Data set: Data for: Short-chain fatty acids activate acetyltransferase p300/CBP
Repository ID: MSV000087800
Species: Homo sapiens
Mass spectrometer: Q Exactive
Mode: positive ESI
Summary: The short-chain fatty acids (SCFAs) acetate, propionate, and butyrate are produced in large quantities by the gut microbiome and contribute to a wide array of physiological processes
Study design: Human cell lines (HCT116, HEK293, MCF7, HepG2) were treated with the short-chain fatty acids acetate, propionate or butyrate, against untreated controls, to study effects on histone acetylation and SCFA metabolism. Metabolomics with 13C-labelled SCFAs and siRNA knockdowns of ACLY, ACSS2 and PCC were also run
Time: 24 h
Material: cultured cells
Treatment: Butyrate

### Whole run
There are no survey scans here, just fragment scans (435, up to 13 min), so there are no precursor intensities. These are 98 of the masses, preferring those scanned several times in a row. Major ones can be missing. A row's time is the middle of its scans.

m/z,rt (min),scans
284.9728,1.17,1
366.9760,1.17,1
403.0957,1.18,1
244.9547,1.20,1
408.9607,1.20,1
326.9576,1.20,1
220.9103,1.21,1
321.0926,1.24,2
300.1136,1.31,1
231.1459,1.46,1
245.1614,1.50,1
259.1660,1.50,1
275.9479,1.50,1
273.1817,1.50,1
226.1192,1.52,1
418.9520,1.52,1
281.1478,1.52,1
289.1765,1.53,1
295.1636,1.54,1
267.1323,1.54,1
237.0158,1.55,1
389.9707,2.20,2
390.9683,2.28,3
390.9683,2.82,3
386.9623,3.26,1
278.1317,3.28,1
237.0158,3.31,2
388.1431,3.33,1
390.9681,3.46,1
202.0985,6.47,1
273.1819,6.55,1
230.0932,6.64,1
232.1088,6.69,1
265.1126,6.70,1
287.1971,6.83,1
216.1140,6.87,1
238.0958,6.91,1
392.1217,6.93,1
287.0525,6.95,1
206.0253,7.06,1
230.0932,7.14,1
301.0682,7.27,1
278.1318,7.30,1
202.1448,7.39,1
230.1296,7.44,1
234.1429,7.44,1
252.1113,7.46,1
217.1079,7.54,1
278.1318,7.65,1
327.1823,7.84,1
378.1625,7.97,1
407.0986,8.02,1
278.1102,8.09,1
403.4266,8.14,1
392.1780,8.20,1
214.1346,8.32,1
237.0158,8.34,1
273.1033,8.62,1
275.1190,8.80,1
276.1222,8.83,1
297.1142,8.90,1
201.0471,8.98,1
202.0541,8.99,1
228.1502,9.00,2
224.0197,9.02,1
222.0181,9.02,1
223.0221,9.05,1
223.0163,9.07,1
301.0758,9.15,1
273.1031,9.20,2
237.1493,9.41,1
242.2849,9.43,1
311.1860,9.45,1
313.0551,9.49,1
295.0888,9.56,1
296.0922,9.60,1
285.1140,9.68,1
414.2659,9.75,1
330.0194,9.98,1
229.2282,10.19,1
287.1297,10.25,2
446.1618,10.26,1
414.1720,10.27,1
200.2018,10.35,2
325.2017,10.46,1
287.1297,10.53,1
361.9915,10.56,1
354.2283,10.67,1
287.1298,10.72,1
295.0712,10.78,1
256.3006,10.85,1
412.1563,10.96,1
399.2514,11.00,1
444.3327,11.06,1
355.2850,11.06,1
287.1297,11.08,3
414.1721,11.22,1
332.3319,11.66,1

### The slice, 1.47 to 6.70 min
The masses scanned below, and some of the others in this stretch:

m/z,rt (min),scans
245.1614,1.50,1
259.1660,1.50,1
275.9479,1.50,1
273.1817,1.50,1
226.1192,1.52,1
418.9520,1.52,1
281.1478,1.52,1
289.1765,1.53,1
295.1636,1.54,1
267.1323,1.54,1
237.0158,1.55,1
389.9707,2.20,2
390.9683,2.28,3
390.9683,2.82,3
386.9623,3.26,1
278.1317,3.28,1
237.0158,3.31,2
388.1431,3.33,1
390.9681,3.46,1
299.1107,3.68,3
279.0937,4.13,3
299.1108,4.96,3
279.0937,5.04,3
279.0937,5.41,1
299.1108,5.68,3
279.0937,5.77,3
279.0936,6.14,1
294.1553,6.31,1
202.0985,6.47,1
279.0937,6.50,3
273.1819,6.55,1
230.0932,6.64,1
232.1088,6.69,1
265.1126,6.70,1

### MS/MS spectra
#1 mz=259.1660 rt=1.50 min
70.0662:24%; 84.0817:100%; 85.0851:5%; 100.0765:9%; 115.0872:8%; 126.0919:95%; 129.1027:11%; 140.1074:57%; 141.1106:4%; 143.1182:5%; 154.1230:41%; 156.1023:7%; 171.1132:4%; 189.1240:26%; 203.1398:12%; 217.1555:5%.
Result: Likely formula C12H22N2O4 ([M+H]+, ion C12H23N2O4+).
Peak formulas, by exact mass: 70.0662 = C4H8N+; 84.0817 = C5H10N+; 100.0765 = C5H10NO+; 115.0872 = C5H11N2O+; 126.0919 = C7H12NO+; 129.1027 = C6H13N2O+; 140.1074 = C8H14NO+; 143.1182 = C7H15N2O+; 154.1230 = C9H16NO+; 156.1023 = C8H14NO2+; 171.1132 = C8H15N2O2+; 189.1240 = C8H17N2O3+; 203.1398 = C9H19N2O3+; 217.1555 = C10H21N2O3+
Structure candidates for C12H22N2O4 [M+H]+, most likely first: CCCC(=O)NCCCCC(NC(C)=O)C(=O)O (in silico), p=12%; CCCC(=O)NC(CCCCNC(C)=O)C(=O)O (in silico), p=7%; none of these, p=81%

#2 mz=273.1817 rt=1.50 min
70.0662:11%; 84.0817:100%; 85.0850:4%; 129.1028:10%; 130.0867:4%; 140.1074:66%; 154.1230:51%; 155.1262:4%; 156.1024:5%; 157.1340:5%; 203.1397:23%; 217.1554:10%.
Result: Likely formula C13H24N2O4 ([M+H]+, ion C13H25N2O4+). Likely class: Carboxylic acids and derivatives.
Peak formulas, by exact mass: 70.0662 = C4H8N+; 84.0817 = C5H10N+; 129.1028 = C6H13N2O+; 130.0867 = C6H12NO2+; 140.1074 = C8H14NO+; 154.1230 = C9H16NO+; 156.1024 = C8H14NO2+; 157.1340 = C8H17N2O+; 203.1397 = C9H19N2O3+; 217.1554 = C10H21N2O3+
Structure candidates for C13H24N2O4 [M+H]+, most likely first: CCCC(=O)NCCCCC(NC(=O)CC)C(=O)O (in silico), p=11%; CCCC(=O)NC(CCCCNC(=O)CC)C(=O)O (in silico), p=7%; none of these, p=82%

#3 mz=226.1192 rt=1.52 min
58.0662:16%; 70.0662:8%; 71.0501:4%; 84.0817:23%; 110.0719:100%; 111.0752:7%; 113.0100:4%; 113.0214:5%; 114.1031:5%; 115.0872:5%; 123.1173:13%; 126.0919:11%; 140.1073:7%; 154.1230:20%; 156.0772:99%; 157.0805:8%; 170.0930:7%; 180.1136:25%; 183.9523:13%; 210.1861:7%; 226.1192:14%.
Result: Likely formula C10H15N3O3 ([M+H]+, ion C10H16N3O3+). Likely class: Carboxylic acids and derivatives.
Peak formulas, by exact mass: 58.0662 = C3H8N+; 70.0662 = C4H8N+; 71.0501 = C4H7O+; 84.0817 = C5H10N+; 110.0719 = C5H8N3+; 114.1031 = C5H12N3+; 115.0872 = C5H11N2O+; 123.1173 = C9H15+; 126.0919 = C7H12NO+; 140.1073 = C8H14NO+; 154.1230 = C9H16NO+; 156.0772 = C6H10N3O2+; 170.0930 = C7H12N3O2+; 180.1136 = C9H14N3O+; 226.1192 = precursor

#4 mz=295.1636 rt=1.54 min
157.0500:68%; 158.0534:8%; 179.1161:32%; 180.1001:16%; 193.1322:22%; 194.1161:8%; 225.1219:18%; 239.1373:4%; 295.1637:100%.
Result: Elutes with scan 2, and together they fit one molecule, C13H24N2O4, as [M+H]+ there and [M+Na]+ here. The ion is then C13H24N2NaO4+.
Peak formulas, by exact mass: 179.1161 = C8H16N2NaO+; 180.1001 = C8H15NNaO2+; 193.1322 = C9H18N2NaO+; 194.1161 = C9H17NNaO2+; 225.1219 = C9H18N2NaO3+; 239.1373 = C10H20N2NaO3+; 295.1637 = precursor

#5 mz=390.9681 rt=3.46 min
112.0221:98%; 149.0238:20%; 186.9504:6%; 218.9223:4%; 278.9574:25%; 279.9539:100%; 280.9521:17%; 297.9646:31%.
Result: Likely inorganic or metal-containing ion.

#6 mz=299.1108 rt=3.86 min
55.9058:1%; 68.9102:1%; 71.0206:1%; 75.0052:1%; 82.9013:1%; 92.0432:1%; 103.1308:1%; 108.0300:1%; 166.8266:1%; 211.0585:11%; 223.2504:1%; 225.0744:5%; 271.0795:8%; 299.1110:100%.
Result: [M+Na]+ of C12H20O7, probably Triethyl citrate, CCOC(=O)CC(O)(CC(=O)OCC)C(=O)OCC. Likely class: Carboxylic acids and derivatives. This scan alone may not settle the call.
Peak formulas, by exact mass: 211.0585 = C8H12NaO5+; 225.0744 = C9H14NaO5+; 271.0795 = C10H16NaO7+; 299.1110 = precursor
Structure candidates for C12H20O7 [M+Na]+, most likely first: Triethyl citrate, CCOC(=O)CC(O)(CC(=O)OCC)C(=O)OCC, p=83%; none of these, p=17%

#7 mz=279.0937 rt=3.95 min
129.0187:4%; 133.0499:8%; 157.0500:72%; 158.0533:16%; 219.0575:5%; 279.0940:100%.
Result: Best ion formula, uncertain: C18H16OP+.

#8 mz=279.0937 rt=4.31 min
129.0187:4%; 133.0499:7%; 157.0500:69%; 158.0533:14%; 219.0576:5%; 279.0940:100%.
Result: Best ion formula, uncertain: C18H16OP+.

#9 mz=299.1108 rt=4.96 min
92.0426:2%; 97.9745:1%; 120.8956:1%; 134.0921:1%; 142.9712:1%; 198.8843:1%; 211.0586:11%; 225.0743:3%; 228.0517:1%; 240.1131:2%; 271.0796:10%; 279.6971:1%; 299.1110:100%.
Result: [M+Na]+ of C12H20O7, probably Triethyl citrate, CCOC(=O)CC(O)(CC(=O)OCC)C(=O)OCC. Likely class: Carboxylic acids and derivatives. This scan alone may not settle the call.
Peak formulas, by exact mass: 211.0586 = C8H12NaO5+; 225.0743 = C9H14NaO5+; 271.0796 = C10H16NaO7+; 299.1110 = precursor
Structure candidates for C12H20O7 [M+Na]+, most likely first: Triethyl citrate, CCOC(=O)CC(O)(CC(=O)OCC)C(=O)OCC, p=84%; none of these, p=16%

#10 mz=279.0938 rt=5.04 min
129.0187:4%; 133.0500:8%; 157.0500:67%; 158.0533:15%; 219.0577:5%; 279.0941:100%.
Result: Best ion formula, uncertain: C18H16OP+.

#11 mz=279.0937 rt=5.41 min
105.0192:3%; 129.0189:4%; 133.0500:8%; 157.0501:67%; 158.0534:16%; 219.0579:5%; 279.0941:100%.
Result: Best ion formula, uncertain: C18H16OP+.

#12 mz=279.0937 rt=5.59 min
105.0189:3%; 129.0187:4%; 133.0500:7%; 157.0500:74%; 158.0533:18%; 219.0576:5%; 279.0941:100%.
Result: Best ion formula, uncertain: C18H16OP+.

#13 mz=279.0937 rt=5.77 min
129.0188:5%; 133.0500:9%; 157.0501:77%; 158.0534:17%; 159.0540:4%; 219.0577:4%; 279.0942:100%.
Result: Best ion formula, uncertain: C18H16OP+.

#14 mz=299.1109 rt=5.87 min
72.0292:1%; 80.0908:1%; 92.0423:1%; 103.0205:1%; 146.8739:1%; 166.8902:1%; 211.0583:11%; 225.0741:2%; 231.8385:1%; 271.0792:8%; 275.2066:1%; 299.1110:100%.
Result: [M+Na]+ of C12H20O7, probably Triethyl citrate, CCOC(=O)CC(O)(CC(=O)OCC)C(=O)OCC. Likely class: Carboxylic acids and derivatives. This scan alone may not settle the call.
Peak formulas, by exact mass: 211.0583 = C8H12NaO5+; 225.0741 = C9H14NaO5+; 271.0792 = C10H16NaO7+; 299.1110 = precursor
Structure candidates for C12H20O7 [M+Na]+, most likely first: Triethyl citrate, CCOC(=O)CC(O)(CC(=O)OCC)C(=O)OCC, p=89%; none of these, p=11%

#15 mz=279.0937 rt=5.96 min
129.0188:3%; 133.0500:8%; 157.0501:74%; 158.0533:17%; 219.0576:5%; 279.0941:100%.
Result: Best ion formula, uncertain: C18H16OP+.

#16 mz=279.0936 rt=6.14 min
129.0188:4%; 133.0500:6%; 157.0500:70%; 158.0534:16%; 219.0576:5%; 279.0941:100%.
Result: Best ion formula, uncertain: C18H16OP+.

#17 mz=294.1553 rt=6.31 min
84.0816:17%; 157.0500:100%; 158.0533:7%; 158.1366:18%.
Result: Tentatively Triethyl citrate, CCOC(=O)CC(O)(CC(=O)OCC)C(=O)OCC (C12H20O7, [M+NH4]+). Likely class: Carboxylic acids and derivatives.
Structure candidates for C12H20O7 [M+NH4]+, most likely first: Triethyl citrate, CCOC(=O)CC(O)(CC(=O)OCC)C(=O)OCC, p=69%; none of these, p=31%

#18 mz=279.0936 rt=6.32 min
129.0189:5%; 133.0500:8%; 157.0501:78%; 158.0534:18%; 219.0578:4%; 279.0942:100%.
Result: Best ion formula, uncertain: C18H16OP+.

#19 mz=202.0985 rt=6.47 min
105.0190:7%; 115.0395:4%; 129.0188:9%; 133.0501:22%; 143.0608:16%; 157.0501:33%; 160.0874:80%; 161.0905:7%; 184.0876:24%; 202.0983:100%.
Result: Neutral losses: H2O to 184.0876, C2H2O to 160.0874. Low-mass fragments fit 160.0874 C9H10N3+, 143.0608 C9H7N2+. No formula scored well. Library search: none.

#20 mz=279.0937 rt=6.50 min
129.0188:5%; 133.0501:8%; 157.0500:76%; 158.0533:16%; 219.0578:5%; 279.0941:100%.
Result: Best ion formula, uncertain: C18H16OP+.

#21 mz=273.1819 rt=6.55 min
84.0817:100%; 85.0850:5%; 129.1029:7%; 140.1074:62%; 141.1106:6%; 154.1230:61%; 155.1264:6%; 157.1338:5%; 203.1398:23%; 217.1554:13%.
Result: Likely formula C13H24N2O4 ([M+H]+, ion C13H25N2O4+). Likely class: Carboxylic acids and derivatives.
Peak formulas, by exact mass: 84.0817 = C5H10N+; 129.1029 = C6H13N2O+; 140.1074 = C8H14NO+; 154.1230 = C9H16NO+; 157.1338 = C8H17N2O+; 203.1398 = C9H19N2O3+; 217.1554 = C10H21N2O3+
Structure candidates for C13H24N2O4 [M+H]+, most likely first: CCCC(=O)NCCCCC(NC(=O)CC)C(=O)O (in silico), p=11%; CCCC(=O)NC(CCCCNC(=O)CC)C(=O)O (in silico), p=7%; none of these, p=82%

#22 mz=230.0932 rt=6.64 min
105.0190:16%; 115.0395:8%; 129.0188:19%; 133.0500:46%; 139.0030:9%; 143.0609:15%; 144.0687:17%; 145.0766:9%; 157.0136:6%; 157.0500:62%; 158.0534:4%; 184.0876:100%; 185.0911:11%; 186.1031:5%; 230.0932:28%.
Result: Likely formula C12H11N3O2 ([M+H]+, ion C12H12N3O2+).

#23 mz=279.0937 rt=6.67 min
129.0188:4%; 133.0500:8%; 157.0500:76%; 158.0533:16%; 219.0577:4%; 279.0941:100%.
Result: Best ion formula, uncertain: C18H16OP+.

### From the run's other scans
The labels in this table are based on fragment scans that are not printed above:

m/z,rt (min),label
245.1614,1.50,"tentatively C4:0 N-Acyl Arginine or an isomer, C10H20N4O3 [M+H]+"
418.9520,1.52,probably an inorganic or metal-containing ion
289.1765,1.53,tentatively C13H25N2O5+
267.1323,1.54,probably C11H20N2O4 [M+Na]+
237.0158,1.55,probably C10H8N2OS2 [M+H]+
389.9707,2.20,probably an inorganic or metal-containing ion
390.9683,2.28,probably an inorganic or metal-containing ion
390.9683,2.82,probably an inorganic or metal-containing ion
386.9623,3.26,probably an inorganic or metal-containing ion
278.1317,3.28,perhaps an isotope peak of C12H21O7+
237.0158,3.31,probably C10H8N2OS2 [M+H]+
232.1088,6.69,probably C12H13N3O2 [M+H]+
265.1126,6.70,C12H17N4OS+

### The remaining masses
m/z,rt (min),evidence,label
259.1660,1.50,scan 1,probably C12H22N2O4 [M+H]+
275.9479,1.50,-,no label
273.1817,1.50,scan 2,probably C13H24N2O4 [M+H]+
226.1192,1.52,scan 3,probably C10H15N3O3 [M+H]+
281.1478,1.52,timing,probably [M+Na]+ of the molecule that gives 259.1660 (C12H22N2O4)
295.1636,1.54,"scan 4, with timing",probably [M+Na]+ of the molecule that gives 273.1817 (C13H24N2O4)
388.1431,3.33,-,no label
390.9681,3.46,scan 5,probably an inorganic or metal-containing ion
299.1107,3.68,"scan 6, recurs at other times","likely Triethyl citrate, C12H20O7 [M+Na]+, usually a lab contaminant (perhaps background, or a peak's tail)"
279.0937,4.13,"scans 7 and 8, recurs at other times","tentatively C18H16OP+ (perhaps background, or a peak's tail)"
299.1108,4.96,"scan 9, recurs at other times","likely Triethyl citrate, C12H20O7 [M+Na]+, usually a lab contaminant (perhaps background, or a peak's tail)"
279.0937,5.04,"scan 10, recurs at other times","tentatively C18H16OP+ (perhaps background, or a peak's tail)"
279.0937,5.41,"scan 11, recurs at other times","tentatively C18H16OP+ (perhaps background, or a peak's tail)"
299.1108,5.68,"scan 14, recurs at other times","likely Triethyl citrate, C12H20O7 [M+Na]+, usually a lab contaminant (perhaps background, or a peak's tail)"
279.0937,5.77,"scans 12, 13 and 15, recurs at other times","tentatively C18H16OP+ (perhaps background, or a peak's tail)"
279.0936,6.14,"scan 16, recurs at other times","tentatively C18H16OP+ (perhaps background, or a peak's tail)"
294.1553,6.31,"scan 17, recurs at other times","tentatively Triethyl citrate, C12H20O7 [M+NH4]+, usually a lab contaminant (perhaps background, or a peak's tail)"
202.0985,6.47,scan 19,no label
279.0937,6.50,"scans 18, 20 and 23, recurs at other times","tentatively C18H16OP+ (perhaps background, or a peak's tail)"
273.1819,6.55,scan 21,probably C13H24N2O4 [M+H]+
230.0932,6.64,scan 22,probably C12H11N3O2 [M+H]+

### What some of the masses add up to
- At 1.50 min, 2 masses probably come from one molecule, C12H22N2O4: 259.1660 [M+H]+ and 281.1478 [M+Na]+.
- At 1.50 min, 2 masses probably come from one molecule, C13H24N2O4: 273.1817 [M+H]+ and 295.1636 [M+Na]+.